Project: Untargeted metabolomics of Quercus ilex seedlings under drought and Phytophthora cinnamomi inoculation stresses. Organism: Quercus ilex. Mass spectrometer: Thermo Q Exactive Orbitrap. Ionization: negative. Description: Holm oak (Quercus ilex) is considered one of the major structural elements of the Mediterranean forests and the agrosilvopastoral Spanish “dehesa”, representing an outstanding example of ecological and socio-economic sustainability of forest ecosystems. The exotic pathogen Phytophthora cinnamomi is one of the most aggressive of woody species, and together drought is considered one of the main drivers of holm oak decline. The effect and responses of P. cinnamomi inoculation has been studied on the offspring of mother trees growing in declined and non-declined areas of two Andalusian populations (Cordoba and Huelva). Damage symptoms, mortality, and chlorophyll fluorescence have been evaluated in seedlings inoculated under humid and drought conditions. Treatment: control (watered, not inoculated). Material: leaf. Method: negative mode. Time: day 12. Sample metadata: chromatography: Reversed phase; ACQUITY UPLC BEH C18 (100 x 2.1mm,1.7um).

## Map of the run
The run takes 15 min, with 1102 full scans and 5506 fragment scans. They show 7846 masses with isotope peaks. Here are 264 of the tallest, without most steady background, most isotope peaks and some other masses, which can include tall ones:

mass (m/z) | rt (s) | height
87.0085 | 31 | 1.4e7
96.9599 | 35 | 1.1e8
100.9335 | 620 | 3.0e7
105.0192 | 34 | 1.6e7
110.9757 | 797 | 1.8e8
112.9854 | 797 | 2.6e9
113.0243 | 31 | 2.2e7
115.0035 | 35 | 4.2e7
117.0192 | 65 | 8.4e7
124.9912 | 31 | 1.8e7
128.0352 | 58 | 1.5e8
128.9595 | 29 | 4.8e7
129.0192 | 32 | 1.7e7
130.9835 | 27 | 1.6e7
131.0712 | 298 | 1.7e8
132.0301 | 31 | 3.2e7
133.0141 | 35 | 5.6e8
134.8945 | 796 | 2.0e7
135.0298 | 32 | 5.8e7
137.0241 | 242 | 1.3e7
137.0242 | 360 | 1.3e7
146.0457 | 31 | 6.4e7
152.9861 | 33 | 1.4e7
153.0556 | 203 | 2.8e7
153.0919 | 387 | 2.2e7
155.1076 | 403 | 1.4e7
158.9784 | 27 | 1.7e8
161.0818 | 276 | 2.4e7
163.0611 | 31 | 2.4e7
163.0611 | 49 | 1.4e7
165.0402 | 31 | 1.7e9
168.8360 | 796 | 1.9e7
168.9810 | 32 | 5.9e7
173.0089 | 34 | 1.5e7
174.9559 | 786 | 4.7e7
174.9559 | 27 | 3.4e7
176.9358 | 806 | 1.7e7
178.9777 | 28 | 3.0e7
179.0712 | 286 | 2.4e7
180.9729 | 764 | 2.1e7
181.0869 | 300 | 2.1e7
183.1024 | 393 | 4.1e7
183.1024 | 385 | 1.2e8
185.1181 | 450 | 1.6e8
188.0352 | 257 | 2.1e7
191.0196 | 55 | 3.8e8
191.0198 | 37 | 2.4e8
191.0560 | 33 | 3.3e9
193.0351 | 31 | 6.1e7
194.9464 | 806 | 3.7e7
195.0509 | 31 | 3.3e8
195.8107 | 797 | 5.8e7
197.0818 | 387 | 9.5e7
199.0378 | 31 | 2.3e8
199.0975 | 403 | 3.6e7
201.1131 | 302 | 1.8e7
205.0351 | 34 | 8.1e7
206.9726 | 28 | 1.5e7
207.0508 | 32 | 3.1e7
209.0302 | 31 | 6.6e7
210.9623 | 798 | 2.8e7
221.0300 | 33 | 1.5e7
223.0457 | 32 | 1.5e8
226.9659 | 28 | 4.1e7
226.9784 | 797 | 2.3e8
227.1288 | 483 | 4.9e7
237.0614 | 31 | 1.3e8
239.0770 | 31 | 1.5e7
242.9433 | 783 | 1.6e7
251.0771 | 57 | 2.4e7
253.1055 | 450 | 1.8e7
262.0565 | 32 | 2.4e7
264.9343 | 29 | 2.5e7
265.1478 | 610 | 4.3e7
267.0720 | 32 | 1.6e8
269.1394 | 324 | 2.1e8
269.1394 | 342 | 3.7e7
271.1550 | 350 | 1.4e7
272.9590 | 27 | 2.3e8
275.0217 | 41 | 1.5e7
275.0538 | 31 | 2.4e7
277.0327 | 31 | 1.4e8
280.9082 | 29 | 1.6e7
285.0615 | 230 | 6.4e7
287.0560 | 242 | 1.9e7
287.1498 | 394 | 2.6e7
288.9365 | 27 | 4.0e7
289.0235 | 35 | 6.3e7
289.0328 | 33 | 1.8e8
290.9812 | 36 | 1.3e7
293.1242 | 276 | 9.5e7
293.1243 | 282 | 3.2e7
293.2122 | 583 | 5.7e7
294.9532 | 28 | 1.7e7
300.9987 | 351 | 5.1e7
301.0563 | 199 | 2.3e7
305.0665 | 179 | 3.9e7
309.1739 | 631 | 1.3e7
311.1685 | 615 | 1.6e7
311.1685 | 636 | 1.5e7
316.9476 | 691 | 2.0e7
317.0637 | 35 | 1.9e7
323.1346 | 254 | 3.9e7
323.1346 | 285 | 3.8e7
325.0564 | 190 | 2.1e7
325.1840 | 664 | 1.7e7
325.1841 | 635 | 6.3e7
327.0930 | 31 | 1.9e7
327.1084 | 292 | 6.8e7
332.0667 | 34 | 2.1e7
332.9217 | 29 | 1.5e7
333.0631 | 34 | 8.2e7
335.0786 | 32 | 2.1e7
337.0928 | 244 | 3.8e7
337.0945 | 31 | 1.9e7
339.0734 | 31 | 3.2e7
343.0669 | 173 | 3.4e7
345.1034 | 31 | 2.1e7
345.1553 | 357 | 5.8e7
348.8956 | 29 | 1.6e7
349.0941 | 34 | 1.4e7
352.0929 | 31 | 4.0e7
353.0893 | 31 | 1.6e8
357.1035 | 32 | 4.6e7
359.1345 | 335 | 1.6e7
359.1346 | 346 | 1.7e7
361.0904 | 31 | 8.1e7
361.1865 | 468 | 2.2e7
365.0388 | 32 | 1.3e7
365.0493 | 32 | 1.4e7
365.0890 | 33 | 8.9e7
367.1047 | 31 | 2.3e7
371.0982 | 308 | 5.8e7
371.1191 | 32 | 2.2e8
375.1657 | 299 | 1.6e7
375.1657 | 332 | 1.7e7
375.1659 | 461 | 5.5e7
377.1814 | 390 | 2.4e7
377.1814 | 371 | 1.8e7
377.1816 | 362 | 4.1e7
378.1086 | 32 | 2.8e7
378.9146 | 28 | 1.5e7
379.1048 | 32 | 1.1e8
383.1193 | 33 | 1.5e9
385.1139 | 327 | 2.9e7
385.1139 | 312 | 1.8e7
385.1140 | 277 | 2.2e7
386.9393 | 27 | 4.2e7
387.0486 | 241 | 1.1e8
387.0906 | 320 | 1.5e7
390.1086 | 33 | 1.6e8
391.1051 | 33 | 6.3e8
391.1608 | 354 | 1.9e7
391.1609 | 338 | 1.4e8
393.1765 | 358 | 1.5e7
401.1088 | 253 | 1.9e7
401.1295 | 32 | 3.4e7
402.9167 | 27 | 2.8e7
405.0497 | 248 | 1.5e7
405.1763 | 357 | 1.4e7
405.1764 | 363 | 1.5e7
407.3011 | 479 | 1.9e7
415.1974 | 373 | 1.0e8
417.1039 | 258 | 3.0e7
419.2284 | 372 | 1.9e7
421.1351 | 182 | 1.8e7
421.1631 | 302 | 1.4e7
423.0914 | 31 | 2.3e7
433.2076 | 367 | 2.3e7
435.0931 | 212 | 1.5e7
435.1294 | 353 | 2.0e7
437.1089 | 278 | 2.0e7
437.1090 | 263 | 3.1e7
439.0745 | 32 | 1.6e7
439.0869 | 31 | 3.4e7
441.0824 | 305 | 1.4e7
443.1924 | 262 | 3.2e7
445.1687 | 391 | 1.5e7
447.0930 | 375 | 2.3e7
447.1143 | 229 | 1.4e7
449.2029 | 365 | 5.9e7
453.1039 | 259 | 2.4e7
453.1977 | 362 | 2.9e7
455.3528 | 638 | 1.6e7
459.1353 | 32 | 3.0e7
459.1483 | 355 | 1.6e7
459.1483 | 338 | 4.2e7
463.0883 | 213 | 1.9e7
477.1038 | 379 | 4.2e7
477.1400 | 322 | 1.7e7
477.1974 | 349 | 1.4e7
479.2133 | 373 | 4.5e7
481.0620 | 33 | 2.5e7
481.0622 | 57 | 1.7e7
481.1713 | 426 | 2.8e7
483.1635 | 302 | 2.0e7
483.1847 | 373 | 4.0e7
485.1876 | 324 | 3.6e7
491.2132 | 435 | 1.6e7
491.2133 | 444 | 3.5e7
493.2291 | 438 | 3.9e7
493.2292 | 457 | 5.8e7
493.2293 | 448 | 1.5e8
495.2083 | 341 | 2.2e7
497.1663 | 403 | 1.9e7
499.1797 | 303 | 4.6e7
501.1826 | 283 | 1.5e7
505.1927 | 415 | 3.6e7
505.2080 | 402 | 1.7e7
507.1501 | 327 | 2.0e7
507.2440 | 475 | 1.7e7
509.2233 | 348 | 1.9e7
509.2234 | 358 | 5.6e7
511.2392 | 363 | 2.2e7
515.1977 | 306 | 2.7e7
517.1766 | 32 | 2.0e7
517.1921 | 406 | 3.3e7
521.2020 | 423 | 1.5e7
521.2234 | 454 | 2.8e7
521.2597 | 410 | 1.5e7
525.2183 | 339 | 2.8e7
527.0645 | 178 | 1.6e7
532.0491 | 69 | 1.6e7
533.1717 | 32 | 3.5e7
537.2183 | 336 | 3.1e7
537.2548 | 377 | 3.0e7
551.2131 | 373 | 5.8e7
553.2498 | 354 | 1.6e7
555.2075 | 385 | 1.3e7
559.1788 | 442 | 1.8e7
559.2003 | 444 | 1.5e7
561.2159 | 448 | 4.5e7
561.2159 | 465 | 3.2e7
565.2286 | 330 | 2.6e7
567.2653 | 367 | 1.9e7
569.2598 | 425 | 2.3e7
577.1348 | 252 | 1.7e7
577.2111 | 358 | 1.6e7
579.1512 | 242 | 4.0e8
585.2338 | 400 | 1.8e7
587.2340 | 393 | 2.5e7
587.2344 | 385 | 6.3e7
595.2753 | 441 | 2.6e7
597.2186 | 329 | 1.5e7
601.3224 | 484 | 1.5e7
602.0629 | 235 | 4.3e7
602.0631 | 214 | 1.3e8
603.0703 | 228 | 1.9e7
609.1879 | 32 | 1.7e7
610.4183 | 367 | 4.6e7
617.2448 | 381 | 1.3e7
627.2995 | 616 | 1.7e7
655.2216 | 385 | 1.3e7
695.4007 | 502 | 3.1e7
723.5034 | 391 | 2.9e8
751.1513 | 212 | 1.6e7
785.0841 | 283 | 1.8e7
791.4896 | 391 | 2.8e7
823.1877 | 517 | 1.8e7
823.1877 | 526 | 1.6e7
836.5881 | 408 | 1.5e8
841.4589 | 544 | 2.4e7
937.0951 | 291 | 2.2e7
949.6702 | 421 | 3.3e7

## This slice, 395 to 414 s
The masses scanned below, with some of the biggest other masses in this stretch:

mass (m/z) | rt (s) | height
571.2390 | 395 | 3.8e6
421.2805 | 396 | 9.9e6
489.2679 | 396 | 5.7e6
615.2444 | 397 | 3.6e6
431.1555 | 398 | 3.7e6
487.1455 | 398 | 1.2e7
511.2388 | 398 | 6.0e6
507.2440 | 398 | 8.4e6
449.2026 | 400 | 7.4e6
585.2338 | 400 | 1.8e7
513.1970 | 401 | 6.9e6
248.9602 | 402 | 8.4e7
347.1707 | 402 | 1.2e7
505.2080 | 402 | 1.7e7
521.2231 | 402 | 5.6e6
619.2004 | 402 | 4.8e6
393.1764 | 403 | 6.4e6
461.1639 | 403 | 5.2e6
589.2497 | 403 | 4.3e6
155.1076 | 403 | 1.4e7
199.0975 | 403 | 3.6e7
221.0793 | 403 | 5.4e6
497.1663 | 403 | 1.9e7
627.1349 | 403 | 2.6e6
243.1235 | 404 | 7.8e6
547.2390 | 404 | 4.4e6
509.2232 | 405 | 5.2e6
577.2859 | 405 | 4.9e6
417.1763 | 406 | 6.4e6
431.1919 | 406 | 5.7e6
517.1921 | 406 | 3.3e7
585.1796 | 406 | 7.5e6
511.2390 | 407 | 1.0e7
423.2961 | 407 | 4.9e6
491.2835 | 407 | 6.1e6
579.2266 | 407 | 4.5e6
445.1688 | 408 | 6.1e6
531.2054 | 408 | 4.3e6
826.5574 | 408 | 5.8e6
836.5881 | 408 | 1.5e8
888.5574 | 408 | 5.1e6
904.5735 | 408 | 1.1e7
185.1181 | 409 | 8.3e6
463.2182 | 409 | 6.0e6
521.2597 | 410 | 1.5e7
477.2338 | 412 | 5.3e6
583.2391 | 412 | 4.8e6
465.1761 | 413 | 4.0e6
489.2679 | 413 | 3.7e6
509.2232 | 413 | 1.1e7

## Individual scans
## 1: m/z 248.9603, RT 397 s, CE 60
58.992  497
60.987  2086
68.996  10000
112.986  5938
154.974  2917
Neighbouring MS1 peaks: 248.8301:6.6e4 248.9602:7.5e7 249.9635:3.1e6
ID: Ion formula C4F6NaO4-; adduct and structure open. Another ion of the same compound would help confirm this. (p = 0.96).
Annotated peaks: m/z 68.996 CF3- (loss of C3F3NaO4); m/z 112.986 C2F3O2- (loss of C2F3NaO2); m/z 154.974 C2F4NaO2- (loss of C2F2O2)

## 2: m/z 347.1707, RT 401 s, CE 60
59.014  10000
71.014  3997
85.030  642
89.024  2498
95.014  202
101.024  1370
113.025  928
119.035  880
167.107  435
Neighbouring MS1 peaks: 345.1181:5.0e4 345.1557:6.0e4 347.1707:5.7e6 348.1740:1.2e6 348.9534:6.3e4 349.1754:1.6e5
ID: Ion C16H27O8-, likely [M-H]- of C16H28O8; structure open. (p = 0.96).
Annotated peaks: m/z 59.014 C2H3O2-; m/z 71.014 C3H3O2-; m/z 85.030 C4H5O2-; m/z 89.024 C3H5O3-; m/z 101.024 C4H5O3-; m/z 113.025 C5H5O3-; m/z 119.035 C4H7O4-; m/z 167.107 C10H15O2- (loss of C6H12O6)

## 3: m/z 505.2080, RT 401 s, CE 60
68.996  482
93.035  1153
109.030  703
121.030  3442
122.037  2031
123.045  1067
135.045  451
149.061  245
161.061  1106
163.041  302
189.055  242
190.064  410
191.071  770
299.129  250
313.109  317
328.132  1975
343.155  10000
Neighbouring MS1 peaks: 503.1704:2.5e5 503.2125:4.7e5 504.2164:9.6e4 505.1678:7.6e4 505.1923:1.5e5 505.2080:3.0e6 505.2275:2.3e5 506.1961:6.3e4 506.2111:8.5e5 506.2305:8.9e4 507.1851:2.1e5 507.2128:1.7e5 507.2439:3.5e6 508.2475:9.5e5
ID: Ion C26H33O10-, likely [M-H]- of C26H34O10; structure open. (p = 0.97). Class: Lignan glycosides.
Annotated peaks: m/z 93.035 C6H5O-; m/z 109.030 C6H5O2-; m/z 121.030 C7H5O2-; m/z 122.037 C7H6O2-•; m/z 123.045 C7H7O2-; m/z 135.045 C8H7O2-; m/z 161.061 C10H9O2-; m/z 191.071 C11H11O3-; m/z 328.132 C19H20O5-•; m/z 343.155 C20H23O5- (loss of C6H10O5)
Possible structures for C26H34O10 [M-H]- (probability): 0.13 COc1cc(CC2COCC2Cc2ccc(OC3OC(CO)C(O)C(O)C3O)c(OC)c2)ccc1O (in silico); 0.87 none of these

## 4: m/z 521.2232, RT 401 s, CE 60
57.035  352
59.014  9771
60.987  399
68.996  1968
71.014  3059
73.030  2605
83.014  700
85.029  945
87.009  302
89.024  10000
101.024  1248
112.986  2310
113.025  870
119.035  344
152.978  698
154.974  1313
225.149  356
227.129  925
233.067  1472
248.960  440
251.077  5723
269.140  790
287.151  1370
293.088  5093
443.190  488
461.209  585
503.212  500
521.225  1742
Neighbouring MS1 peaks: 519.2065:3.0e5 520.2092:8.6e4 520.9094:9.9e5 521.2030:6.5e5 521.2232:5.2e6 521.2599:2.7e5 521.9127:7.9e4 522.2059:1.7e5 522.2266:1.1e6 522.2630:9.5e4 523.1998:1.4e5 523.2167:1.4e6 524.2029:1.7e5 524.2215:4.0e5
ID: Ion formula C23H37O13-; adduct and structure open. (p = 0.93).
Annotated peaks: m/z 59.014 C2H3O2-; m/z 71.014 C3H3O2-; m/z 73.030 C3H5O2-; m/z 83.014 C4H3O2-; m/z 85.029 C4H5O2-; m/z 89.024 C3H5O3-; m/z 101.024 C4H5O3-; m/z 113.025 C5H5O3-; m/z 227.129 C12H19O4-; m/z 233.067 C9H13O7-; m/z 251.077 C9H15O8-; m/z 269.140 C14H21O5-; m/z 287.151 C14H23O6-; m/z 293.088 C11H17O9-; m/z 521.225 C23H37O13- precursor

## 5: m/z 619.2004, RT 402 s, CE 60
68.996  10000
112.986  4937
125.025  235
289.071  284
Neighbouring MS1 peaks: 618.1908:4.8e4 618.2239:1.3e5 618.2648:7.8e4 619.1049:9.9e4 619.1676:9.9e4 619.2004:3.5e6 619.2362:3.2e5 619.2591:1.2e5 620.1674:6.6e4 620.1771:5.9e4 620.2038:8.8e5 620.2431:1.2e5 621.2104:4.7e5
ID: Appears at about the same time as scan 3, and together they fit one molecule, C26H34O10, as [M-H]- there and [M+CF3COO]- here. The ion is then C28H34F3O12-.
Annotated peaks: m/z 68.996 CF3-; m/z 112.986 C2F3O2-

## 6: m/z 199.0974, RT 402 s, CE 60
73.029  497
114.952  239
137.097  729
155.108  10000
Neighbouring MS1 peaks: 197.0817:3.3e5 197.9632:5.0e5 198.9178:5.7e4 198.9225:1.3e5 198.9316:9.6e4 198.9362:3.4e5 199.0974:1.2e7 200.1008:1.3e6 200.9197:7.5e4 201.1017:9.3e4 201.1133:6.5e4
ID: Ion C10H15O4-, likely [M-H]- of C10H16O4; structure open. (p = 0.99).
Annotated peaks: m/z 73.029 C3H5O2- (loss of C7H10O2); m/z 137.097 C9H13O- (loss of CH2O3); m/z 155.108 C9H15O2- (loss of CO2)
Possible structures for C10H16O4 [M-H]- (probability): 0.19 2,7-dimethyloct-4-enedioic acid, CC(CC=CCC(C)C(=O)O)C(=O)O; 0.06 2,6R-Dimethyl-2E-octen-1,8-dioic acid, CC(=CCCC(C)CC(=O)O)C(=O)O; 0.03 2,4,6-trimethylhept-2-enedioic acid, CC(=CC(C)CC(C)C(=O)O)C(=O)O; 0.72 none of these

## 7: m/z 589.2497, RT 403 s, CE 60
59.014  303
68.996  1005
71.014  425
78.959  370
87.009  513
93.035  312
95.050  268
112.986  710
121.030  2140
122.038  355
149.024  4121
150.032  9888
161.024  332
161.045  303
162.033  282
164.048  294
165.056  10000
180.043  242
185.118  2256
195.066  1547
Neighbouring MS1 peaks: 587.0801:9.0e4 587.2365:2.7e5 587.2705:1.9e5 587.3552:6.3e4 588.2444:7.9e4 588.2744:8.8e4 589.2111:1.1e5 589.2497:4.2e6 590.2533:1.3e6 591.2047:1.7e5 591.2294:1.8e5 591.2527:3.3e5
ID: Tentative composition C27H41O14-. (p = 0.81).
Annotated peaks: m/z 71.014 C3H3O2-; m/z 87.009 C3H3O3-; m/z 121.030 C7H5O2-; m/z 149.024 C8H5O3-; m/z 150.032 C8H6O3-•; m/z 165.056 C9H9O3-; m/z 185.118 C10H17O3-; m/z 195.066 C10H11O4-

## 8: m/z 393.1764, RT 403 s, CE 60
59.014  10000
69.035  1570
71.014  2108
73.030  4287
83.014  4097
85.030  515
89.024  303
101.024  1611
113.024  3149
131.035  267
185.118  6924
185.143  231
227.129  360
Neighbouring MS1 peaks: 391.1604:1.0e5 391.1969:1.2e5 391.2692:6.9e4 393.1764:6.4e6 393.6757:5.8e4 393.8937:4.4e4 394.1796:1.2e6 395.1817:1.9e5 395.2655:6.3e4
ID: Ion formula C17H29O10-; adduct and structure open. (p = 1.00).
Annotated peaks: m/z 59.014 C2H3O2-; m/z 69.035 C4H5O-; m/z 71.014 C3H3O2-; m/z 73.030 C3H5O2-; m/z 83.014 C4H3O2-; m/z 85.030 C4H5O2-; m/z 101.024 C4H5O3-; m/z 113.024 C5H5O3-; m/z 185.118 C10H17O3-

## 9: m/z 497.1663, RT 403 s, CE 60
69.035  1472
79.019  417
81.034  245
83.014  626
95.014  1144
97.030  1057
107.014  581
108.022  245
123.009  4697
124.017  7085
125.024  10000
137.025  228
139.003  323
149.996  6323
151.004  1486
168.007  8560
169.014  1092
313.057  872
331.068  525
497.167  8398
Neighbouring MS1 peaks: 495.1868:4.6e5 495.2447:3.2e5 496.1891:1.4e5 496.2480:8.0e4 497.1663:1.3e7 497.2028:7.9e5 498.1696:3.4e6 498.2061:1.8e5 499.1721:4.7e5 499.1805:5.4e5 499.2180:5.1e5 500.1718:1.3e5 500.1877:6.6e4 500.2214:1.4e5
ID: Formula C23H30O12, ion [M-H]-. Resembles cypellocarpin A (CC(C)(O)C1CC=C(C(=O)OCC2OC(Oc3cc(C(=O)O)cc(O)c3O)C(O)C(O)C2O)CC1) but not peak for peak; possibly an isomer. Ambiguous: Eucalmaidin B (CC(C)(O)C1CC=C(C(=O)OCC2OC(Oc3c(O)cc(C(=O)O)cc3O)C(O)C(O)C2O)CC1) fits too. Compound class: Phenylpropanoids and polyketides > Tannins.
Annotated peaks: m/z 69.035 C4H5O-; m/z 79.019 C5H3O-; m/z 81.034 C5H5O-; m/z 95.014 C5H3O2-; m/z 97.030 C5H5O2-; m/z 124.017 C6H4O3-•; m/z 125.024 C6H5O3-; m/z 168.007 C7H4O5-•; m/z 169.014 C7H5O5-; m/z 497.167 C23H29O12- precursor

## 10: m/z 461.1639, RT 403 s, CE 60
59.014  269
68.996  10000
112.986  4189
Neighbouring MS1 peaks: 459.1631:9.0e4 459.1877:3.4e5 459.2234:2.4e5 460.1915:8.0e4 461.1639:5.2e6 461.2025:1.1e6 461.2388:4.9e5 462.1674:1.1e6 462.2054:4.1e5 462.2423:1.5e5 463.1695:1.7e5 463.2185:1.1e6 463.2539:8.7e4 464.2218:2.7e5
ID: Ion formula C18H28F3O10-; adduct and structure open. Another ion of the same compound would help confirm this. (p = 0.96).
Annotated peaks: m/z 68.996 CF3-; m/z 112.986 C2F3O2-

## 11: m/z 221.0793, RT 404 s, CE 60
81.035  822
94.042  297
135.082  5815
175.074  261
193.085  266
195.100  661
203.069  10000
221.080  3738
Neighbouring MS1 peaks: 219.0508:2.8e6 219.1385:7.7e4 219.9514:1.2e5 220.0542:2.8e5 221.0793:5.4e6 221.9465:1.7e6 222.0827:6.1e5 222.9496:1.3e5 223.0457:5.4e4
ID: Appears at about the same time as scan 6, and the two masses fit one molecule, C10H16O4, as [M-H]- there and [M+Na-2H]- here. The ion is then C10H14NaO4-.
Annotated peaks: m/z 81.035 C5H5O- (loss of C5H9NaO3); m/z 135.082 C9H11O- (loss of CH3NaO3); m/z 203.069 C10H12NaO3- (loss of H2O); m/z 221.080 C10H14NaO4- precursor

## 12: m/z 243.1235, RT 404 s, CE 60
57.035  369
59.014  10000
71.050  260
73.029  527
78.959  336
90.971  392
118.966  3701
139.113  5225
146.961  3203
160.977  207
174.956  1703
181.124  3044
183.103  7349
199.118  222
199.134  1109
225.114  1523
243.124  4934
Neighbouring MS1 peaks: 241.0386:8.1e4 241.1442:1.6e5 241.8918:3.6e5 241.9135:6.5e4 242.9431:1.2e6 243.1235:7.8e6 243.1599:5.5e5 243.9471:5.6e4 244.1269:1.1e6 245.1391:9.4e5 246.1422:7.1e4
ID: Ion formula C12H19O5-; adduct and structure open. (p = 1.00).
Annotated peaks: m/z 59.014 C2H3O2- (loss of C10H16O3); m/z 73.029 C3H5O2- (loss of C9H14O3); m/z 139.113 C9H15O- (loss of C3H4O4); m/z 181.124 C11H17O2- (loss of CH2O3); m/z 183.103 C10H15O3- (loss of C2H4O2); m/z 199.134 C11H19O3- (loss of CO2); m/z 225.114 C12H17O4- (loss of H2O); m/z 243.124 C12H19O5- precursor

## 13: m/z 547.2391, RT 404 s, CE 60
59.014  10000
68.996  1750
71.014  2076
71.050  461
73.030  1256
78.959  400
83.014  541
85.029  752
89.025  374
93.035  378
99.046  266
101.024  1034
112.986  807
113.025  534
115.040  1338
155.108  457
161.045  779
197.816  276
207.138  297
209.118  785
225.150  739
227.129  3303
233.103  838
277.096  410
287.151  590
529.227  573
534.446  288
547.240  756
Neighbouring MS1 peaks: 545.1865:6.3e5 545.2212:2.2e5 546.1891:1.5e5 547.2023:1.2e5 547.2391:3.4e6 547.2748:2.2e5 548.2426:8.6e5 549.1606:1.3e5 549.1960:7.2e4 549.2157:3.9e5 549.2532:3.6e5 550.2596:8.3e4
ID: Ion formula C25H39O13-; adduct and structure open. (p = 0.99).
Annotated peaks: m/z 59.014 C2H3O2-; m/z 71.014 C3H3O2-; m/z 71.050 C4H7O-; m/z 73.030 C3H5O2-; m/z 83.014 C4H3O2-; m/z 85.029 C4H5O2-; m/z 101.024 C4H5O3-; m/z 113.025 C5H5O3-; m/z 115.040 C5H7O3-; m/z 155.108 C9H15O2-; m/z 161.045 C6H9O5-; m/z 209.118 C12H17O3-; m/z 225.150 C13H21O3-; m/z 227.129 C12H19O4-; m/z 233.103 C10H17O6-; m/z 287.151 C14H23O6-; m/z 547.240 C25H39O13- precursor

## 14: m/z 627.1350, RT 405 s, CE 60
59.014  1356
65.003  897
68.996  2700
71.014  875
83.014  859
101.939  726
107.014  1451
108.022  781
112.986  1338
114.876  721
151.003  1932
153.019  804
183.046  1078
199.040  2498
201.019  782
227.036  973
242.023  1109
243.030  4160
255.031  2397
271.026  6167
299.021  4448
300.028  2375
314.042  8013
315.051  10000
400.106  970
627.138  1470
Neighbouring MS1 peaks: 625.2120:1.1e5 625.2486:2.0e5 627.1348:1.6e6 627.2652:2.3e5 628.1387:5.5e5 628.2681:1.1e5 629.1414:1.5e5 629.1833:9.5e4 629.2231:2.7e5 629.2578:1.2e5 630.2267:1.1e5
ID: Ion C30H27O15-, likely [M-H]- of C30H28O15; structure open. (p = 0.92).
Annotated peaks: m/z 59.014 C2H3O2-; m/z 65.003 C4HO-; m/z 71.014 C3H3O2-; m/z 83.014 C4H3O2-; m/z 153.019 C7H5O4-; m/z 183.046 C12H7O2-; m/z 199.040 C12H7O3-; m/z 243.030 C13H7O5-; m/z 300.028 C15H8O7-•; m/z 315.051 C16H11O7-; m/z 627.138 C30H27O15- precursor

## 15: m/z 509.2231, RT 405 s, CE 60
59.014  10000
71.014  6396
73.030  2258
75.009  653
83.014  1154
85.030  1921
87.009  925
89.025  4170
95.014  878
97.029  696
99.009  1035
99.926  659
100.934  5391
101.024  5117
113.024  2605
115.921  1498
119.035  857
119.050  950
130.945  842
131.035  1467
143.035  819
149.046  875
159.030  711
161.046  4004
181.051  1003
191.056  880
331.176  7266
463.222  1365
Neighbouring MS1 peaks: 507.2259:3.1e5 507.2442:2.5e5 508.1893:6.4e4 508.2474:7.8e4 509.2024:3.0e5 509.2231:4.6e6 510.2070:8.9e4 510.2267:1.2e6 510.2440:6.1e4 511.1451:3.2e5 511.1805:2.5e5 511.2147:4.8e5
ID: Ion formula C22H37O13-; adduct and structure open. (p = 1.00).
Annotated peaks: m/z 59.014 C2H3O2-; m/z 71.014 C3H3O2-; m/z 73.030 C3H5O2-; m/z 75.009 C2H3O3-; m/z 83.014 C4H3O2-; m/z 85.030 C4H5O2-; m/z 87.009 C3H3O3-; m/z 89.025 C3H5O3-; m/z 95.014 C5H3O2-; m/z 97.029 C5H5O2-; m/z 99.009 C4H3O3-; m/z 101.024 C4H5O3-; m/z 113.024 C5H5O3-; m/z 119.035 C4H7O4-; m/z 119.050 C8H7O-; m/z 131.035 C5H7O4-; m/z 143.035 C6H7O4-; m/z 149.046 C5H9O5-; m/z 159.030 C6H7O5-; m/z 161.046 C6H9O5-; m/z 181.051 C9H9O4-; m/z 191.056 C7H11O6-; m/z 331.176 C16H27O7- (loss of C6H10O6)

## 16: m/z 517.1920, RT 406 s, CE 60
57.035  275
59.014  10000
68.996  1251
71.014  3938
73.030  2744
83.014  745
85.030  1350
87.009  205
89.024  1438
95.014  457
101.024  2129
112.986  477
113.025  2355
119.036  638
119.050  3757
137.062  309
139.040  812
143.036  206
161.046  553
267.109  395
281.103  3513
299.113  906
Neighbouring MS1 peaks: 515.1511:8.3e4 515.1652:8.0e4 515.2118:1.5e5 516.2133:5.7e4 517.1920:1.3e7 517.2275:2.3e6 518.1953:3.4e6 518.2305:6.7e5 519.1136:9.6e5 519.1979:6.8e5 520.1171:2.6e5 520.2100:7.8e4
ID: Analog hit: 2-(hydroxymethyl)-6-[[3,4,5-trihydroxy-6-(4-prop-2-enylphenoxy)oxan-2-yl]methoxy]oxane-3,4,5-triol | C=CCc1ccc(OC2OC(COC3OC(CO)C(O)C(O)C3O)C(O)C(O)C2O)cc1 | [M+HCOO]- | delta +14.0157 | +CH2. 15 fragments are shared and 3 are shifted. So [M+HCOO]- of C22H32O11. The scaffold is a hypothesis.
Annotated peaks: m/z 57.035 C3H5O-; m/z 59.014 C2H3O2-; m/z 71.014 C3H3O2-; m/z 73.030 C3H5O2-; m/z 83.014 C4H3O2-; m/z 85.030 C4H5O2-; m/z 87.009 C3H3O3-; m/z 89.024 C3H5O3-; m/z 95.014 C5H3O2-; m/z 101.024 C4H5O3-; m/z 113.025 C5H5O3-; m/z 139.040 C7H7O3-

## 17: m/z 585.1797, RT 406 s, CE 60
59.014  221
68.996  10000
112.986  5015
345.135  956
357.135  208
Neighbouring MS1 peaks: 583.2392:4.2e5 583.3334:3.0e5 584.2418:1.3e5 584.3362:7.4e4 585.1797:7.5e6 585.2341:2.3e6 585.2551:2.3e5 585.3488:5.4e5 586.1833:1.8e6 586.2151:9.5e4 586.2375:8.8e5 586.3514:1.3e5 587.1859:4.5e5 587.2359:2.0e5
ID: Comes out with scan 16, and the two masses fit one molecule, C22H32O11, as [M+HCOO]- there and [M+HCOO+HCOONa]- here. So this ion is probably C24H34NaO15-.
Annotated peaks: m/z 68.996 CH2NaO2-; m/z 112.986 C2H2NaO4-; m/z 345.135 C19H21O6-

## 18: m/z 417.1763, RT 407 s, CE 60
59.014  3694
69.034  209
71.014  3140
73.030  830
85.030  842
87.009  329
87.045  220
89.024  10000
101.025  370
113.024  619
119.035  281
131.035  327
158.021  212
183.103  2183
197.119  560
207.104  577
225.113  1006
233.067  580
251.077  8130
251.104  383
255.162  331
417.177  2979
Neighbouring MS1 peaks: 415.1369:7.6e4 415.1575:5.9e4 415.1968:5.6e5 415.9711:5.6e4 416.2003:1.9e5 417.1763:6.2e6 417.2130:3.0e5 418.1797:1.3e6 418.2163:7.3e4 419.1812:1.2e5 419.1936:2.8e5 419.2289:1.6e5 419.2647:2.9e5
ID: Ion C19H29O10-, likely [M-H]- of C19H30O10; structure open. (p = 0.82).
Annotated peaks: m/z 59.014 C2H3O2-; m/z 71.014 C3H3O2-; m/z 73.030 C3H5O2-; m/z 85.030 C4H5O2-; m/z 89.024 C3H5O3-; m/z 113.024 C5H5O3-; m/z 183.103 C10H15O3-; m/z 197.119 C11H17O3-; m/z 207.104 C12H15O3-; m/z 225.113 C12H17O4- (loss of C7H12O6); m/z 233.067 C9H13O7- (loss of C10H16O3); m/z 251.077 C9H15O8- (loss of C10H14O2); m/z 417.177 C19H29O10- precursor

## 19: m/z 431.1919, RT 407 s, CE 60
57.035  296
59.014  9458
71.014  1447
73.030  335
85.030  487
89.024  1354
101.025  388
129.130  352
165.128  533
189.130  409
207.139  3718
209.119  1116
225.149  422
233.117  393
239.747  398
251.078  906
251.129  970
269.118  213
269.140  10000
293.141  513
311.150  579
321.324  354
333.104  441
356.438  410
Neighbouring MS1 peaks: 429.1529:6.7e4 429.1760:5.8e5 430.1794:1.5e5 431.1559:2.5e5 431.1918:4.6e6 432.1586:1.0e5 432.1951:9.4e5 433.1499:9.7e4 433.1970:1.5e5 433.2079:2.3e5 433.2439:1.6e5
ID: Ion formula C20H31O10-; adduct and structure open. (p = 1.00).
Annotated peaks: m/z 59.014 C2H3O2-; m/z 71.014 C3H3O2-; m/z 85.030 C4H5O2-; m/z 89.024 C3H5O3-; m/z 165.128 C11H17O-; m/z 207.139 C13H19O2-; m/z 209.119 C12H17O3-; m/z 251.078 C9H15O8- (loss of C11H16O2); m/z 251.129 C14H19O4- (loss of C6H12O6); m/z 269.140 C14H21O5- (loss of C6H10O5); m/z 311.150 C16H23O6- (loss of C4H8O4)

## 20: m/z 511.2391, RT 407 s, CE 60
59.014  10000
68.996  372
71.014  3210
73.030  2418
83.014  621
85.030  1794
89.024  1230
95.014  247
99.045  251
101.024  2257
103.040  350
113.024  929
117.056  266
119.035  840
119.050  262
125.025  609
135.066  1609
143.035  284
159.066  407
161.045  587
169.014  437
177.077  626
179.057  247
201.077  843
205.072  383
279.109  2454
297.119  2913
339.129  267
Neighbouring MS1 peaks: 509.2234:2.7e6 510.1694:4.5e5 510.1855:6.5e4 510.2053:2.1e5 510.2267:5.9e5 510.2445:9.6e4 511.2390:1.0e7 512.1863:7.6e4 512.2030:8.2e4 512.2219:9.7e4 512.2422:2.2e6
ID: Level 3: related to the [M+HCOO]- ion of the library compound, CC12CCC(C(OC3OC(COC4OCC(O)(CO)C4O)C(O)C(O)C3O)C1)C(C)(C)O2, with +H2 (+2.0157 Da). 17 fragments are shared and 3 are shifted. Formula C21H38O11, [M+HCOO]-. The formula is firmer than the structure.
Annotated peaks: m/z 59.014 C2H3O2-; m/z 71.014 C3H3O2-; m/z 73.030 C3H5O2-; m/z 83.014 C4H3O2-; m/z 85.030 C4H5O2-; m/z 89.024 C3H5O3-; m/z 95.014 C5H3O2-; m/z 99.045 C5H7O2-; m/z 101.024 C4H5O3-; m/z 103.040 C4H7O3-; m/z 113.024 C5H5O3-; m/z 117.056 C5H9O3-; m/z 119.035 C4H7O4-; m/z 125.025 C6H5O3-; m/z 143.035 C6H7O4-; m/z 161.045 C6H9O5-

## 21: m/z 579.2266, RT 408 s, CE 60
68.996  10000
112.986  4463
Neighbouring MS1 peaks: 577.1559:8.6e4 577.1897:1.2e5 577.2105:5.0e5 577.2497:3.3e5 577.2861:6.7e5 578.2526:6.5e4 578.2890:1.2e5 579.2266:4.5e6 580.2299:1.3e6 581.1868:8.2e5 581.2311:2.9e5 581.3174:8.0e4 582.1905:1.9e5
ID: Elutes with scan 20, and the two masses fit one molecule, C21H38O11, as [M+HCOO]- there and [M+HCOO+HCOONa]- here. That would make the ion C23H40NaO15-.
Annotated peaks: m/z 68.996 CH2NaO2-; m/z 112.986 C2H2NaO4-

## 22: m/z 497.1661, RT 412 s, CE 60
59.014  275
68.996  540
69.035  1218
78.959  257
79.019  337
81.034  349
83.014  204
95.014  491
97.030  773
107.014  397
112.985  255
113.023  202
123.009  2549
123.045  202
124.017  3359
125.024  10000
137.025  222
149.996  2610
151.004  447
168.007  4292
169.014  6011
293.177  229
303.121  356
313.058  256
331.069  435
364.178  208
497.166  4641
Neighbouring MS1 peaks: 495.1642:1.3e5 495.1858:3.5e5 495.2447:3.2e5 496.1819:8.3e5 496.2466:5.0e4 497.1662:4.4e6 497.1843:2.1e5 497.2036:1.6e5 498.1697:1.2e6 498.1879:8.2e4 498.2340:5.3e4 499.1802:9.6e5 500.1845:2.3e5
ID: Tentative: cypellocarpin A (C23H30O12, [M-H]-), CC(C)(O)C1CC=C(C(=O)OCC2OC(Oc3cc(C(=O)O)cc(O)c3O)C(O)C(O)C2O)CC1, or a close isomer. Ambiguous: Eucalmaidin B (CC(C)(O)C1CC=C(C(=O)OCC2OC(Oc3c(O)cc(C(=O)O)cc3O)C(O)C(O)C2O)CC1) fits too. Belongs to Phenylpropanoids and polyketides > Tannins.
Annotated peaks: m/z 69.035 C4H5O-; m/z 79.019 C5H3O-; m/z 81.034 C5H5O-; m/z 95.014 C5H3O2-; m/z 97.030 C5H5O2-; m/z 124.017 C6H4O3-•; m/z 125.024 C6H5O3-; m/z 168.007 C7H4O5-•; m/z 169.014 C7H5O5-; m/z 497.166 C23H29O12- precursor

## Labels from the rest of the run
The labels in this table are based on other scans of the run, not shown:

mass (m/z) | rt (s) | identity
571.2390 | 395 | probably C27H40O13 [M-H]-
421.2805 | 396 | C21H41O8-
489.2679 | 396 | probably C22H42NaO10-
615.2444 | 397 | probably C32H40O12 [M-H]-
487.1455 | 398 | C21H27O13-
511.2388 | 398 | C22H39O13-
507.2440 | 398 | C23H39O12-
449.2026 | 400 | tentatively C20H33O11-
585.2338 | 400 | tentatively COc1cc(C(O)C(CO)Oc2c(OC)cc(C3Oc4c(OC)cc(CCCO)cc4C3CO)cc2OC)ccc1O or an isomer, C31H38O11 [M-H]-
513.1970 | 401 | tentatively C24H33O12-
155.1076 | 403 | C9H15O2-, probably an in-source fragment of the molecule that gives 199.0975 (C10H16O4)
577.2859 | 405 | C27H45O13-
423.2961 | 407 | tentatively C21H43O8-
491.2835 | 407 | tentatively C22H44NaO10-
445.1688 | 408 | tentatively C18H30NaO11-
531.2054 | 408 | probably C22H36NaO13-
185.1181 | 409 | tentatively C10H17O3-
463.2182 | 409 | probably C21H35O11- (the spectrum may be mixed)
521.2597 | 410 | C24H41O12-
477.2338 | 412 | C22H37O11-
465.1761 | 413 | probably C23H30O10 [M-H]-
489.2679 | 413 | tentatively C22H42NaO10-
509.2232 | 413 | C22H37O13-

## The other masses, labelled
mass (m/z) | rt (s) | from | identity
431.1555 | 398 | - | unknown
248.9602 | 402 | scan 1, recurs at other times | probably C4F6NaO4- (perhaps background, or a peak's tail)
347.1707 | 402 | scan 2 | probably C16H28O8 [M-H]-
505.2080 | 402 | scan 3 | probably C26H34O10 [M-H]-
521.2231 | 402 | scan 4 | C23H37O13-
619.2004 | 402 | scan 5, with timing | probably [M+CF3COO]- of the molecule that gives 505.2080 (C26H34O10)
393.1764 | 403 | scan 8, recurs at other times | C17H29O10- (perhaps background, or a peak's tail)
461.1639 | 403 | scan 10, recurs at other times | probably C18H28F3O10- (perhaps background, or a peak's tail)
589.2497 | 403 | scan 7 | tentatively C27H41O14-
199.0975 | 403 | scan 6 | probably C10H16O4 [M-H]-
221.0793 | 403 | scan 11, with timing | probably [M+Na-2H]- of the molecule that gives 199.0975 (C10H16O4)
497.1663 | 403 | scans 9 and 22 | tentatively cypellocarpin A or an isomer, C23H30O12 [M-H]-
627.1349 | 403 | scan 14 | probably C30H28O15 [M-H]-
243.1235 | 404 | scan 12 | C12H19O5-
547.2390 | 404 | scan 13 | C25H39O13-
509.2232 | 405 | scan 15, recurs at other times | C22H37O13- (perhaps background, or a peak's tail)
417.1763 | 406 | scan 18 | probably C19H30O10 [M-H]-
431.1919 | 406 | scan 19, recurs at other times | C20H31O10- (perhaps background, or a peak's tail)
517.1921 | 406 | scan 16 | probably C22H32O11 [M+HCOO]-
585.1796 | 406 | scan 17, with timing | probably [M+HCOO+HCOONa]- of the molecule that gives 517.1921 (C22H32O11)
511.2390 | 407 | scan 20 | probably C21H38O11 [M+HCOO]-
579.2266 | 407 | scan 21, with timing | probably [M+HCOO+HCOONa]- of the molecule that gives 511.2390 (C21H38O11)
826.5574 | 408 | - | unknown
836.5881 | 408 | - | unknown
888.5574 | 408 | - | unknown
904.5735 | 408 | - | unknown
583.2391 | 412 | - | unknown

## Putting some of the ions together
- At 402 s, 2 masses probably come from one molecule, C26H34O10: 505.2080 [M-H]- and 619.2004 [M+CF3COO]-.
- At 403 s, 3 masses probably come from one molecule, C10H16O4: 199.0975 [M-H]-, 221.0793 [M+Na-2H]- and 155.1076 fragment.
- At 406 s, 2 masses probably come from one molecule, C22H32O11: 517.1921 [M+HCOO]- and 585.1796 [M+HCOO+HCOONa]-.
- At 407 s, 2 masses probably come from one molecule, C21H38O11: 511.2390 [M+HCOO]- and 579.2266 [M+HCOO+HCOONa]-.